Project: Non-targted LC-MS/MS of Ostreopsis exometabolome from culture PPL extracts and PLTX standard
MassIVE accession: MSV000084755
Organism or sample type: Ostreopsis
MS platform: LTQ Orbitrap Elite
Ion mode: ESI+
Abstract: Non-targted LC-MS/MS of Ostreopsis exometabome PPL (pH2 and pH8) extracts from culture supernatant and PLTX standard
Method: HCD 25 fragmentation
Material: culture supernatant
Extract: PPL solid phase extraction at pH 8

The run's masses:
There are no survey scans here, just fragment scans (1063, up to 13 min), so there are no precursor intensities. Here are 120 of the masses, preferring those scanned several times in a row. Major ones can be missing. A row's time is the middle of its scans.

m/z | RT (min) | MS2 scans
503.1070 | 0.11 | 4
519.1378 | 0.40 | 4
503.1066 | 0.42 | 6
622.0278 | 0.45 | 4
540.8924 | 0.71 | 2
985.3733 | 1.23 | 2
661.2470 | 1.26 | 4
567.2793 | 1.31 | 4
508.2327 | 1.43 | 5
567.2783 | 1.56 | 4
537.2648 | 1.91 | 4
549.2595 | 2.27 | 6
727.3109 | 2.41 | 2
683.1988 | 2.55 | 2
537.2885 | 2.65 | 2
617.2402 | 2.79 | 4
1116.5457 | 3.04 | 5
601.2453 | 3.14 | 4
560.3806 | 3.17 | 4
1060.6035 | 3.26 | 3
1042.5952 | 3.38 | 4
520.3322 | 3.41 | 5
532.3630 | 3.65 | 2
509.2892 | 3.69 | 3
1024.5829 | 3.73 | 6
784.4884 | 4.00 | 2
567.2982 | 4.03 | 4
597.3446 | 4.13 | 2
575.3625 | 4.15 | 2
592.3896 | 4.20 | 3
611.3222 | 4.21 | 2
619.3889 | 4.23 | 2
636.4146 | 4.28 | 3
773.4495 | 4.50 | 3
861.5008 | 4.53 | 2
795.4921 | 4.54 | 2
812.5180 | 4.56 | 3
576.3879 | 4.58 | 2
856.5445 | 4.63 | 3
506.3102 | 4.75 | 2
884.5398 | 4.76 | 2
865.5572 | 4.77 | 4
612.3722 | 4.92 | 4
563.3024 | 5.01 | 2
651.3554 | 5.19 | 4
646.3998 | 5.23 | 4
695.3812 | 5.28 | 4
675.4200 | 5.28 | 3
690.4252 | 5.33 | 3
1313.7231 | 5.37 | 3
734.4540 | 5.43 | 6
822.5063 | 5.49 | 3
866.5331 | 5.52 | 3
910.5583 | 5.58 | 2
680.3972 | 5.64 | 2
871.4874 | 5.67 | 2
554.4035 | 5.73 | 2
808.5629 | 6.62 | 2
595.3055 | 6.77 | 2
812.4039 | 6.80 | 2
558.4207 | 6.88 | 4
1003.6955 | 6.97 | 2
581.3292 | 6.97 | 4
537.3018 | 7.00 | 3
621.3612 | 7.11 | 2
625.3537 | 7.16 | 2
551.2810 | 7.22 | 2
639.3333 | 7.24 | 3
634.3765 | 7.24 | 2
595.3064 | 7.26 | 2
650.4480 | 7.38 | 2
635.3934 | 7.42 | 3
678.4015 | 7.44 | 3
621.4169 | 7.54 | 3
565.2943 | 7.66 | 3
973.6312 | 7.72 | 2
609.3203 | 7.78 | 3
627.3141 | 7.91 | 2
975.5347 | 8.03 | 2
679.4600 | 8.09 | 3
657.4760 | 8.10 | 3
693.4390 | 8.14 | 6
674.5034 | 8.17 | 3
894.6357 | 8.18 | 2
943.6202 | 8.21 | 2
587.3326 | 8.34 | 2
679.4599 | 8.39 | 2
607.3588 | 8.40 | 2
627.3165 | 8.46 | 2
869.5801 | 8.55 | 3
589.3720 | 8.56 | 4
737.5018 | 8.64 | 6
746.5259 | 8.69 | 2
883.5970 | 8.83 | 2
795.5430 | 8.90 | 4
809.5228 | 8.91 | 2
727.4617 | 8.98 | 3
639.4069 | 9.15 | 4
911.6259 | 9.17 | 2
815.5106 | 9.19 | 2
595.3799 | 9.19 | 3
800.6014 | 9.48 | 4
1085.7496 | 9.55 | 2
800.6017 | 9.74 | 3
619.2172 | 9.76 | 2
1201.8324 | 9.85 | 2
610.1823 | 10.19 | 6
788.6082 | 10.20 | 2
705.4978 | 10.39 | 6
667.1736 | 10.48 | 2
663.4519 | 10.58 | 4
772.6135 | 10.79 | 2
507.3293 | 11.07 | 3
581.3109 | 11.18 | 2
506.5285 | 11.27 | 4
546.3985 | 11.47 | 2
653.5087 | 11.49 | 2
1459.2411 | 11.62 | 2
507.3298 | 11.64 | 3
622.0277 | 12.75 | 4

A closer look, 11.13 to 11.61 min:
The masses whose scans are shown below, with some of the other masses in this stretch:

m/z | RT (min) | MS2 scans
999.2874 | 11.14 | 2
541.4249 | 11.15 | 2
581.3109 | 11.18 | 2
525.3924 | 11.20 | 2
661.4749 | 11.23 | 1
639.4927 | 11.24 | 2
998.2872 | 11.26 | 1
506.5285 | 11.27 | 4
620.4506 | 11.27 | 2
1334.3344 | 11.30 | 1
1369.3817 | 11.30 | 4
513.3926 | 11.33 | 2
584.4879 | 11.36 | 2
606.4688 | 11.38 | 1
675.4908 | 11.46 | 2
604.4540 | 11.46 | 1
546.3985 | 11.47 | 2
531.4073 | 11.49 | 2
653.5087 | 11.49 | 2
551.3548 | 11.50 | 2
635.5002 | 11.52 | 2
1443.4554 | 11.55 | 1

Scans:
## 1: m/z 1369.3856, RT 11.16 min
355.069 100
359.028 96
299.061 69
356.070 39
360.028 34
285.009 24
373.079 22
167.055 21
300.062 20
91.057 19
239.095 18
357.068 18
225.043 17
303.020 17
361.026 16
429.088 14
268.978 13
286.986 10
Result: Likely siloxane background ion. Confidence 0.95.

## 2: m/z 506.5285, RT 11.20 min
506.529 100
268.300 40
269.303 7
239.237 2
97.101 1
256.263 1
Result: [M+H]+ of C34H67NO; a weak lead is N-[(Z)-octadec-9-enyl]hexadecanamide, CCCCCCCCC=CCCCCCCCCNC(=O)CCCCCCCCCCCCCCC or something close to it. Confidence 0.61.
Assigned peaks: m/z 239.237 C16H31O+; m/z 268.300 C18H38N+; m/z 506.529 precursor

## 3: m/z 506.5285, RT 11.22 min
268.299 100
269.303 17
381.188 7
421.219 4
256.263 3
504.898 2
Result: [M+H]+ of C34H67NO; a weak lead is N-[(Z)-octadec-9-enyl]hexadecanamide, CCCCCCCCC=CCCCCCCCCNC(=O)CCCCCCCCCCCCCCC or something close to it. Confidence 0.61. Class: Fatty Acyls.
Assigned peaks: m/z 268.299 C18H38N+

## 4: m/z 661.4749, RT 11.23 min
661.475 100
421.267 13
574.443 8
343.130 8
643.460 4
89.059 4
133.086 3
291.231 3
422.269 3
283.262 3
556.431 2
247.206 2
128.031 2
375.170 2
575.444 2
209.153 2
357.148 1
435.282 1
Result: Tentative composition C36H66N2NaO7+. Confidence 0.84. Class: Carboxylic acids and derivatives.
Assigned peaks: m/z 128.031 C3H7NNaO3+; m/z 209.153 C13H21O2+; m/z 247.206 C17H27O+; m/z 283.262 C18H35O2+; m/z 291.231 C19H31O2+; m/z 556.431 C33H59NNaO4+; m/z 574.443 C33H61NNaO5+ (loss of C3H5NO2); m/z 661.475 precursor
Possible structures for C36H66N2O7 [M+Na]+ (probability): CC(C)CCCCCCCC=CCCC(=O)OC(CCCCCCCCCCC(C)C)CC(=O)NCC(=O)NC(CO)C(=O)O, p=0.38; CCCCCC=CCCCCCCCC(=O)OC(CCCCCCCC)CCCCCCC(=O)NCC(=O)NC(CO)C(=O)O, p=0.09; CCCCC=CCCCCCCCC(=O)OC(CCCCCCCC)CCCCCCCC(=O)NCC(=O)NC(CO)C(=O)O, p=0.04; CCCC=CCCCCCCCC(=O)OC(CCCCCCCCC)CCCCCCCC(=O)NCC(=O)NC(CO)C(=O)O, p=0.03; other, p=0.46

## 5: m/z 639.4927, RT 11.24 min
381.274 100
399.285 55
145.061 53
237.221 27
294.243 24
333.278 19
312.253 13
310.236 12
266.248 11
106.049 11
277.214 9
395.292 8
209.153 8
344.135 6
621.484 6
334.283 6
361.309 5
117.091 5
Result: C36H67N2O7+; most likely C36H66N2O7 as [M+H]+. No structure assigned. Confidence 0.99. Class: Carboxylic acids and derivatives.
Assigned peaks: m/z 106.049 C3H8NO3+; m/z 117.091 C6H13O2+; m/z 145.061 C5H9N2O3+; m/z 209.153 C13H21O2+; m/z 237.221 C16H29O+; m/z 266.248 C17H32NO+; m/z 294.243 C18H32NO2+; m/z 310.236 C18H32NO3+; m/z 312.253 C18H34NO3+; m/z 333.278 C22H37O2+; m/z 361.309 C24H41O2+; m/z 381.274 C21H37N2O4+; m/z 399.285 C21H39N2O5+; m/z 621.484 C36H65N2O6+ (loss of H2O)
Possible structures for C36H66N2O7 [M+H]+ (probability): CC(C)CCCCCCCC=CCCC(=O)OC(CCCCCCCCCCC(C)C)CC(=O)NCC(=O)NC(CO)C(=O)O, p=0.19; CCCCCC=CCCCCCCCC(=O)OC(CCCCCCCC)CCCCCCC(=O)NCC(=O)NC(CO)C(=O)O, p=0.13; CCCCC=CCCCCCCCC(=O)OC(CCCCCCCC)CCCCCCCC(=O)NCC(=O)NC(CO)C(=O)O, p=0.09; other, p=0.59

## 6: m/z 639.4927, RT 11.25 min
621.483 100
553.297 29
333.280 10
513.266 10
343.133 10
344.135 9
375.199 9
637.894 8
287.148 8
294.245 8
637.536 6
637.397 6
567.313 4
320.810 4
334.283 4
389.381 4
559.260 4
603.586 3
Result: [M+H]+ of C36H66N2O7; probably CC(C)CCCCCCCC=CCCC(=O)OC(CCCCCCCCCCC(C)C)CC(=O)NCC(=O)NC(CO)C(=O)O or a near isomer. Confidence 0.70.
Assigned peaks: m/z 287.148 C14H23O6+; m/z 621.483 C36H65N2O6+ (loss of H2O)

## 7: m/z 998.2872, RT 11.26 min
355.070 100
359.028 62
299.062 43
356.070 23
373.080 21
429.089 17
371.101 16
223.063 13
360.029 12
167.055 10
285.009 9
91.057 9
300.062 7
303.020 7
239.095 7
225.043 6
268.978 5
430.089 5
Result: Likely siloxane background ion. Confidence 0.95.

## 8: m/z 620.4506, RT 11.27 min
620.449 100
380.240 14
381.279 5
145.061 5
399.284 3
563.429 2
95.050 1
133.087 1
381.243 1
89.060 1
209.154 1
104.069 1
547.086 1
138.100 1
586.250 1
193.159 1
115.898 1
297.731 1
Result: Low-mass fragments fit 145.061 C5H9N2O3+, 95.050 C6H7O+, 89.060 C4H9O2+. No confident formula. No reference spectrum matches.

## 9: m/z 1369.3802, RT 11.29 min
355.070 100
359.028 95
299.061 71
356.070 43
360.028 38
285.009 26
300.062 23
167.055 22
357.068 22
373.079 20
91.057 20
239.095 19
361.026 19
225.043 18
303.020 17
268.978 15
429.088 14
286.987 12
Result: Likely siloxane background ion. Confidence 0.95.

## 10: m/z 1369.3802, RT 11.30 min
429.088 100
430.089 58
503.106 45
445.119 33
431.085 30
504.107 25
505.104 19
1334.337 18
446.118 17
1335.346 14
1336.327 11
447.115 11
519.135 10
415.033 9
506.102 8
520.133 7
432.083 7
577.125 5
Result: Likely siloxane background ion. A better scan would help confirm this. Confidence 0.93.

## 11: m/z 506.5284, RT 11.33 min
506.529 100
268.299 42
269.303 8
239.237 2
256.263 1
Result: Composition C34H68NO+; not identified further. Confidence 1.00. Class: Fatty Acyls.
Assigned peaks: m/z 239.237 C16H31O+; m/z 268.299 C18H38N+; m/z 506.529 precursor

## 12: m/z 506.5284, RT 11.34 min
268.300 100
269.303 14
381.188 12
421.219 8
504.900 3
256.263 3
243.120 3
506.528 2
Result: C34H68NO+; most likely C34H67NO as [M+H]+. No structure assigned. A better scan would help confirm this. Confidence 0.92.
Assigned peaks: m/z 268.300 C18H38N+; m/z 506.528 precursor
Possible structures for C34H67NO [M+H]+ (probability): N-[(Z)-octadec-9-enyl]hexadecanamide, CCCCCCCCC=CCCCCCCCCNC(=O)CCCCCCCCCCCCCCC, p=0.45; other, p=0.55

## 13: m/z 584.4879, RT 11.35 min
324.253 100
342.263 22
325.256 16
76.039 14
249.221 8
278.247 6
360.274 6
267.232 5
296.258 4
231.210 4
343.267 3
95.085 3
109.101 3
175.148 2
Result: C34H66NO6+; most likely C34H65NO6 as [M+H]+. No structure assigned. Confidence 0.99. Class: Carboxylic acids and derivatives.
Assigned peaks: m/z 76.039 C2H6NO2+; m/z 231.210 C17H27+; m/z 249.221 C17H29O+; m/z 267.232 C17H31O2+; m/z 278.247 C18H32NO+; m/z 296.258 C18H34NO2+; m/z 324.253 C19H34NO3+; m/z 342.263 C19H36NO4+; m/z 360.274 C19H38NO5+

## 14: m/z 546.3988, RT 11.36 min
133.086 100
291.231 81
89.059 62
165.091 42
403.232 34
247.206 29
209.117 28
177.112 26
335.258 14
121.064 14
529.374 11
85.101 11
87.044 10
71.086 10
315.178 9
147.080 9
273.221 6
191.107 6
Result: [M+NH4]+ of C29H52O8; a weak lead is CCCCCCCCCc1ccc(OCCOCCOCCOCCOCCOCCOCCO)cc1 or something close to it. Confidence 0.52. Class: Benzene and substituted derivatives.
Assigned peaks: m/z 71.086 C5H11+; m/z 85.101 C6H13+; m/z 87.044 C4H7O2+; m/z 121.064 C8H9O+; m/z 147.080 C10H11O+; m/z 165.091 C10H13O2+; m/z 191.107 C12H15O2+; m/z 209.117 C12H17O3+; m/z 247.206 C17H27O+; m/z 273.221 C19H29O+; m/z 291.231 C19H31O2+; m/z 315.178 C16H27O6+; m/z 403.232 C20H35O8+; m/z 529.374 C29H53O8+ (loss of NH3)
Possible structures for C29H52O8 [M+NH4]+ (probability): CCCCCCCCCc1ccc(OCCOCCOCCOCCOCCOCCOCCO)cc1, p=0.11; CCCCCCC(C)(C)c1ccc(OCCOCCOCCOCCOCCOCCOCCO)cc1, p=0.11; other, p=0.78

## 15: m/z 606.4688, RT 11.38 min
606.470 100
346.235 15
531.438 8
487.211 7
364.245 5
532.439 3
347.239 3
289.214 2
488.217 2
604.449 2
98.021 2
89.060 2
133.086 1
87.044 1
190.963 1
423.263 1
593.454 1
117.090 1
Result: Comes out with scan 13, and the two masses fit one molecule, C34H65NO6, as [M+H]+ there and [M+Na]+ here. So this ion is probably C34H65NNaO6+.
Assigned peaks: m/z 87.044 C4H7O2+; m/z 98.021 C2H5NNaO2+; m/z 117.090 C6H13O2+; m/z 289.214 C17H30NaO2+; m/z 346.235 C19H33NNaO3+; m/z 364.245 C19H35NNaO4+; m/z 531.438 C32H60NaO4+ (loss of C2H5NO2); m/z 606.470 precursor

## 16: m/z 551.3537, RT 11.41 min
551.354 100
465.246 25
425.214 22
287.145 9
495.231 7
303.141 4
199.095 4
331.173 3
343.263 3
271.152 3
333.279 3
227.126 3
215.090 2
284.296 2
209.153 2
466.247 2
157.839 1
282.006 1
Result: Elutes with scan 14, and the two masses fit one molecule, C29H52O8, as [M+NH4]+ there and [M+Na]+ here. That would make the ion C29H52NaO8+.
Assigned peaks: m/z 209.153 C13H21O2+; m/z 215.090 C10H15O5+; m/z 227.126 C10H20NaO4+; m/z 271.152 C12H24NaO5+; m/z 287.145 C12H24NaO6+; m/z 303.141 C12H24NaO7+; m/z 333.279 C22H37O2+; m/z 425.214 C20H34NaO8+; m/z 465.246 C23H38NaO8+ (loss of C6H14); m/z 551.354 precursor

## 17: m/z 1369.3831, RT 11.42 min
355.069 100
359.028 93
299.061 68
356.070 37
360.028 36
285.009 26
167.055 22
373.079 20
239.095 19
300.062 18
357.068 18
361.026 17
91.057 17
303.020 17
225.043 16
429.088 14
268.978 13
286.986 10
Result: Likely siloxane background ion. Confidence 0.95.

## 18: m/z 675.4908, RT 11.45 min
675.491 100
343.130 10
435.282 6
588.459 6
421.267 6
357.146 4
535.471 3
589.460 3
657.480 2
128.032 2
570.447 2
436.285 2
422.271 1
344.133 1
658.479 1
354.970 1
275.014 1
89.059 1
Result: [M+Na]+ of C37H68N2O7; a weak lead is CCCCC=CCCCCCCCC(=O)OC(CCCCCCCCC)CCCCCCCC(=O)NCC(=O)NC(CO)C(=O)O or something close to it. Confidence 0.52. Class: Carboxylic acids and derivatives. This ion alone may not settle the call.
Assigned peaks: m/z 128.032 C3H7NNaO3+; m/z 421.267 C21H38N2NaO5+; m/z 435.282 C22H40N2NaO5+; m/z 570.447 C34H61NNaO4+; m/z 657.480 C37H66N2NaO6+ (loss of H2O); m/z 675.491 precursor

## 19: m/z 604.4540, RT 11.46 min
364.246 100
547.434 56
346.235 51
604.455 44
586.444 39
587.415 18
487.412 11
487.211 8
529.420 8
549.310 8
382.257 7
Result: Losses from the precursor: H2O to 586.444. Ranked ion formulas (unconfirmed): C34H63NNaO6+, score 0.14. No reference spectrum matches.

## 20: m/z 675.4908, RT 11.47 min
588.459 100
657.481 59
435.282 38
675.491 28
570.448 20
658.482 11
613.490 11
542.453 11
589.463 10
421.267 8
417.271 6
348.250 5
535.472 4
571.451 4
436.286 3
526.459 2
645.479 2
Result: [M+Na]+ of C37H68N2O7; a weak lead is CC(C)CCCCCCCC=CCCC(=O)OC(CCCCCCCCCCCC(C)C)CC(=O)NCC(=O)NC(CO)C(=O)O or something close to it. Confidence 0.52. Class: Carboxylic acids and derivatives.
Assigned peaks: m/z 348.250 C19H35NNaO3+; m/z 417.271 C22H38N2NaO4+; m/z 535.472 C34H63O4+; m/z 613.490 C36H66N2NaO4+ (loss of CH2O3); m/z 657.481 C37H66N2NaO6+ (loss of H2O); m/z 675.491 precursor
Possible structures for C37H68N2O7 [M+Na]+ (probability): CC(C)CCCCCCCC=CCCC(=O)OC(CCCCCCCCCCCC(C)C)CC(=O)NCC(=O)NC(CO)C(=O)O, p=0.38; CCCCCC=CCCCCCCCC(=O)OC(CCCCCCCC)CCCCCCCC(=O)NCC(=O)NC(CO)C(=O)O, p=0.13; CCCCCC=CCCCCCCCC(=O)OC(CCCCCCC)CCCCCCCCC(=O)NCC(=O)NC(CO)C(=O)O (in silico), p=0.03; other, p=0.46

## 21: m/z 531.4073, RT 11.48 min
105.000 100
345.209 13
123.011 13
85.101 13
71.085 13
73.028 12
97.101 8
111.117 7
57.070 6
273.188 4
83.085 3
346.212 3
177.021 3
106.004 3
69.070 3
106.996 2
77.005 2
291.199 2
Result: C30H59O5S+; most likely C30H58O5S as [M+H]+. No structure assigned. Confidence 0.99. Class: Carboxylic acids and derivatives.
Assigned peaks: m/z 57.070 C4H9+; m/z 71.085 C5H11+; m/z 73.028 C3H5O2+; m/z 85.101 C6H13+; m/z 97.101 C7H13+; m/z 105.000 C3H5O2S+; m/z 111.117 C8H15+; m/z 123.011 C3H7O3S+; m/z 345.209 C18H33O4S+
Possible structures for C30H58O5S [M+H]+ (probability): Didodecyl 3,3'-sulphinylbispropionate, CCCCCCCCCCCCOC(=O)CC[S+]([O-])CCC(=O)OCCCCCCCCCCCC, p=0.44; CCCCCCCCCCCCOC(=O)CCSCCC(=O)OCCCCCCC(O)CCCCC, p=0.04; CCCCCCCCCCCCOC(=O)CCSCC(O)C(=O)OCCCCCCCCCCCC, p=0.03; CCCCCCCCCCCCOC(=O)CCSCCC(=O)OCCCCCCCCCCCCO (in silico), p=0.03; other, p=0.46

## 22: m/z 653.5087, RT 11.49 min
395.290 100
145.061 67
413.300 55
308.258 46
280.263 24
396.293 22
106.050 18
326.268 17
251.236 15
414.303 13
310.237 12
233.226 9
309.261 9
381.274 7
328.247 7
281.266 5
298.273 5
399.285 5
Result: Elutes with scan 18, and together they fit one molecule, C37H68N2O7, as [M+Na]+ there and [M+H]+ here. The ion is then C37H69N2O7+.
Assigned peaks: m/z 106.050 C3H8NO3+; m/z 145.061 C5H9N2O3+; m/z 233.226 C17H29+; m/z 251.236 C17H31O+; m/z 280.263 C18H34NO+; m/z 298.273 C18H36NO2+; m/z 308.258 C19H34NO2+; m/z 310.237 C18H32NO3+; m/z 326.268 C19H36NO3+; m/z 328.247 C18H34NO4+; m/z 381.274 C21H37N2O4+; m/z 395.290 C22H39N2O4+; m/z 399.285 C21H39N2O5+; m/z 413.300 C22H41N2O5+
Possible structures for C37H68N2O7 [M+H]+ (probability): CC(C)CCCCCCCC=CCCC(=O)OC(CCCCCCCCCCCC(C)C)CC(=O)NCC(=O)NC(CO)C(=O)O, p=0.19; CCCCCC=CCCCCCCCC(=O)OC(CCCCCCCC)CCCCCCCC(=O)NCC(=O)NC(CO)C(=O)O, p=0.14; CCC(C)CCCCCCCCCCC(CC(=O)NCC(=O)NC(CO)C(=O)O)OC(=O)CCC=CCCCCCCCC(C)C (in silico), p=0.03; other, p=0.64

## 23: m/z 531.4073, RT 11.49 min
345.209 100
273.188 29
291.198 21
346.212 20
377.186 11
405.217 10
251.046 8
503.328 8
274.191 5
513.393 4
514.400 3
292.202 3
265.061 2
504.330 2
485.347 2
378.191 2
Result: C30H59O5S+; most likely C30H58O5S as [M+H]+. No structure assigned. Confidence 0.93. Class: Carboxylic acids and derivatives. A better scan would help confirm this.
Assigned peaks: m/z 273.188 C15H29O2S+; m/z 291.198 C15H31O3S+; m/z 345.209 C18H33O4S+

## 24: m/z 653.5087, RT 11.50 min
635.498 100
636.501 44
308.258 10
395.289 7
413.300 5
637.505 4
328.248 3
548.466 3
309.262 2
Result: Appears at about the same time as scan 18, and together they fit one molecule, C37H68N2O7, as [M+Na]+ there and [M+H]+ here. So this ion is probably C37H69N2O7+.
Assigned peaks: m/z 308.258 C19H34NO2+; m/z 395.289 C22H39N2O4+; m/z 413.300 C22H41N2O5+; m/z 635.498 C37H67N2O6+ (loss of H2O)
Possible structures for C37H68N2O7 [M+H]+ (probability): CC(C)CCCCCCCC=CCCC(=O)OC(CCCCCCCCCCCC(C)C)CC(=O)NCC(=O)NC(CO)C(=O)O, p=0.17; CCCCCC=CCCCCCCCC(=O)OC(CCCCCCCC)CCCCCCCC(=O)NCC(=O)NC(CO)C(=O)O, p=0.13; other, p=0.70

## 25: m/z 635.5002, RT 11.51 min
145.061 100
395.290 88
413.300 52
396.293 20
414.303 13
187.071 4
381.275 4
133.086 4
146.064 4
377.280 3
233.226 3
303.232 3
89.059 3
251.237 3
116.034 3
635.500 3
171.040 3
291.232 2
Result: Tentative composition C37H67N2O6+. Confidence 0.55.
Assigned peaks: m/z 145.061 C5H9N2O3+; m/z 187.071 C7H11N2O4+; m/z 395.290 C22H39N2O4+; m/z 413.300 C22H41N2O5+; m/z 635.500 precursor

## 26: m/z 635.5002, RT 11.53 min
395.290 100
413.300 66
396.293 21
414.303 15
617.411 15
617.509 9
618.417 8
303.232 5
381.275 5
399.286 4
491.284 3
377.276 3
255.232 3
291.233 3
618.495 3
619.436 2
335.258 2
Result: Tentative composition C37H67N2O6+. Confidence 0.69.
Assigned peaks: m/z 303.232 C20H31O2+; m/z 381.275 C21H37N2O4+; m/z 395.290 C22H39N2O4+; m/z 413.300 C22H41N2O5+

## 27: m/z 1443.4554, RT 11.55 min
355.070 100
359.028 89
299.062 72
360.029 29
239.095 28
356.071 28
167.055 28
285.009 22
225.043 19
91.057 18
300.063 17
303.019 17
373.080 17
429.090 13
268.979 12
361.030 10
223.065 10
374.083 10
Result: Likely siloxane background ion. Confidence 0.95.

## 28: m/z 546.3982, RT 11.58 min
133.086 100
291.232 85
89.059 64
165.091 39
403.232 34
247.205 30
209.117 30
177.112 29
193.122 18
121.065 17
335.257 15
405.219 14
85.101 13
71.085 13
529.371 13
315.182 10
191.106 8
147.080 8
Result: [M+NH4]+ of C29H52O8; a weak lead is CCCCCCCCCc1ccc(OCCOCCOCCOCCOCCOCCOCCO)cc1 or something close to it. Confidence 0.52. Class: Benzene and substituted derivatives.
Assigned peaks: m/z 71.085 C5H11+; m/z 85.101 C6H13+; m/z 121.065 C8H9O+; m/z 147.080 C10H11O+; m/z 165.091 C10H13O2+; m/z 191.106 C12H15O2+; m/z 193.122 C12H17O2+; m/z 209.117 C12H17O3+; m/z 247.205 C17H27O+; m/z 291.232 C19H31O2+; m/z 403.232 C20H35O8+; m/z 529.371 C29H53O8+ (loss of NH3)
Possible structures for C29H52O8 [M+NH4]+ (probability): CCCCCCCCCc1ccc(OCCOCCOCCOCCOCCOCCOCCO)cc1, p=0.11; CCCCCCC(C)(C)c1ccc(OCCOCCOCCOCCOCCOCCOCCO)cc1, p=0.11; other, p=0.78

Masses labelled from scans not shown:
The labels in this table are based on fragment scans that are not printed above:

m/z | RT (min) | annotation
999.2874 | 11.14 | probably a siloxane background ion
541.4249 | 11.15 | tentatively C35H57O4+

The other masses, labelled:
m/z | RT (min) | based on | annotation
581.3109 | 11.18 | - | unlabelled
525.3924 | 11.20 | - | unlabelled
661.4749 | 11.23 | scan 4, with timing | probably [M+Na]+ of the molecule that gives 639.4927 (C36H66N2O7)
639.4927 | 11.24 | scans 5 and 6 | likely CC(C)CCCCCCCC=CCCC(=O)OC(CCCCCCCCCCC(C)C)CC(=O)NCC(=O)NC(CO)C(=O)O or an isomer, C36H66N2O7 [M+H]+
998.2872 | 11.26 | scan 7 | probably a siloxane background ion
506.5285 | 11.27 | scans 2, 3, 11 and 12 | tentatively N-[(Z)-octadec-9-enyl]hexadecanamide or an isomer, C34H67NO [M+H]+
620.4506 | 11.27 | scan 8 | unlabelled
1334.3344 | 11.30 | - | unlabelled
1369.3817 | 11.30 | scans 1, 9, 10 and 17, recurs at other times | probably a siloxane background ion (perhaps background, or a peak's tail)
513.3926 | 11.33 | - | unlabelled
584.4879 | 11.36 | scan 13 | probably C34H65NO6 [M+H]+
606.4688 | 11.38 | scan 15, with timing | probably [M+Na]+ of the molecule that gives 584.4879 (C34H65NO6)
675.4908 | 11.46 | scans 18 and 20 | tentatively CCCCC=CCCCCCCCC(=O)OC(CCCCCCCCC)CCCCCCCC(=O)NCC(=O)NC(CO)C(=O)O or an isomer, C37H68N2O7 [M+Na]+
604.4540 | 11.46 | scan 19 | unlabelled
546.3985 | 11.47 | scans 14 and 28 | tentatively CCCCCCCCCc1ccc(OCCOCCOCCOCCOCCOCCOCCO)cc1 or an isomer, C29H52O8 [M+NH4]+, usually a lab contaminant
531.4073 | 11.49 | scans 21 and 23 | probably C30H58O5S [M+H]+
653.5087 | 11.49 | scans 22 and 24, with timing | probably [M+H]+ of the molecule that gives 675.4908 (C37H68N2O7)
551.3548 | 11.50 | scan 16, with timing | probably [M+Na]+ of the molecule that gives 546.3985 (tentatively CCCCCCCCCc1ccc(OCCOCCOCCOCCOCCOCCOCCO)cc1 or an isomer), usually a lab contaminant
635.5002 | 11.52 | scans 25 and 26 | tentatively C37H67N2O6+
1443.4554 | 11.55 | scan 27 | probably a siloxane background ion

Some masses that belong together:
- At 11.24 min, 2 masses probably come from one molecule, likely CC(C)CCCCCCCC=CCCC(=O)OC(CCCCCCCCCCC(C)C)CC(=O)NCC(=O)NC(CO)C(=O)O or an isomer (C36H66N2O7): 639.4927 [M+H]+ and 661.4749 [M+Na]+.
- At 11.36 min, 2 masses probably come from one molecule, C34H65NO6: 584.4879 [M+H]+ and 606.4688 [M+Na]+.
- At 11.46 min, 2 masses probably come from one molecule, tentatively CCCCC=CCCCCCCCC(=O)OC(CCCCCCCCC)CCCCCCCC(=O)NCC(=O)NC(CO)C(=O)O or an isomer (C37H68N2O7): 675.4908 [M+Na]+ and 653.5087 [M+H]+.
- At 11.47 min, 2 masses probably come from one molecule, tentatively CCCCCCCCCc1ccc(OCCOCCOCCOCCOCCOCCOCCO)cc1 or an isomer (C29H52O8), usually a lab contaminant: 546.3985 [M+NH4]+ and 551.3548 [M+Na]+.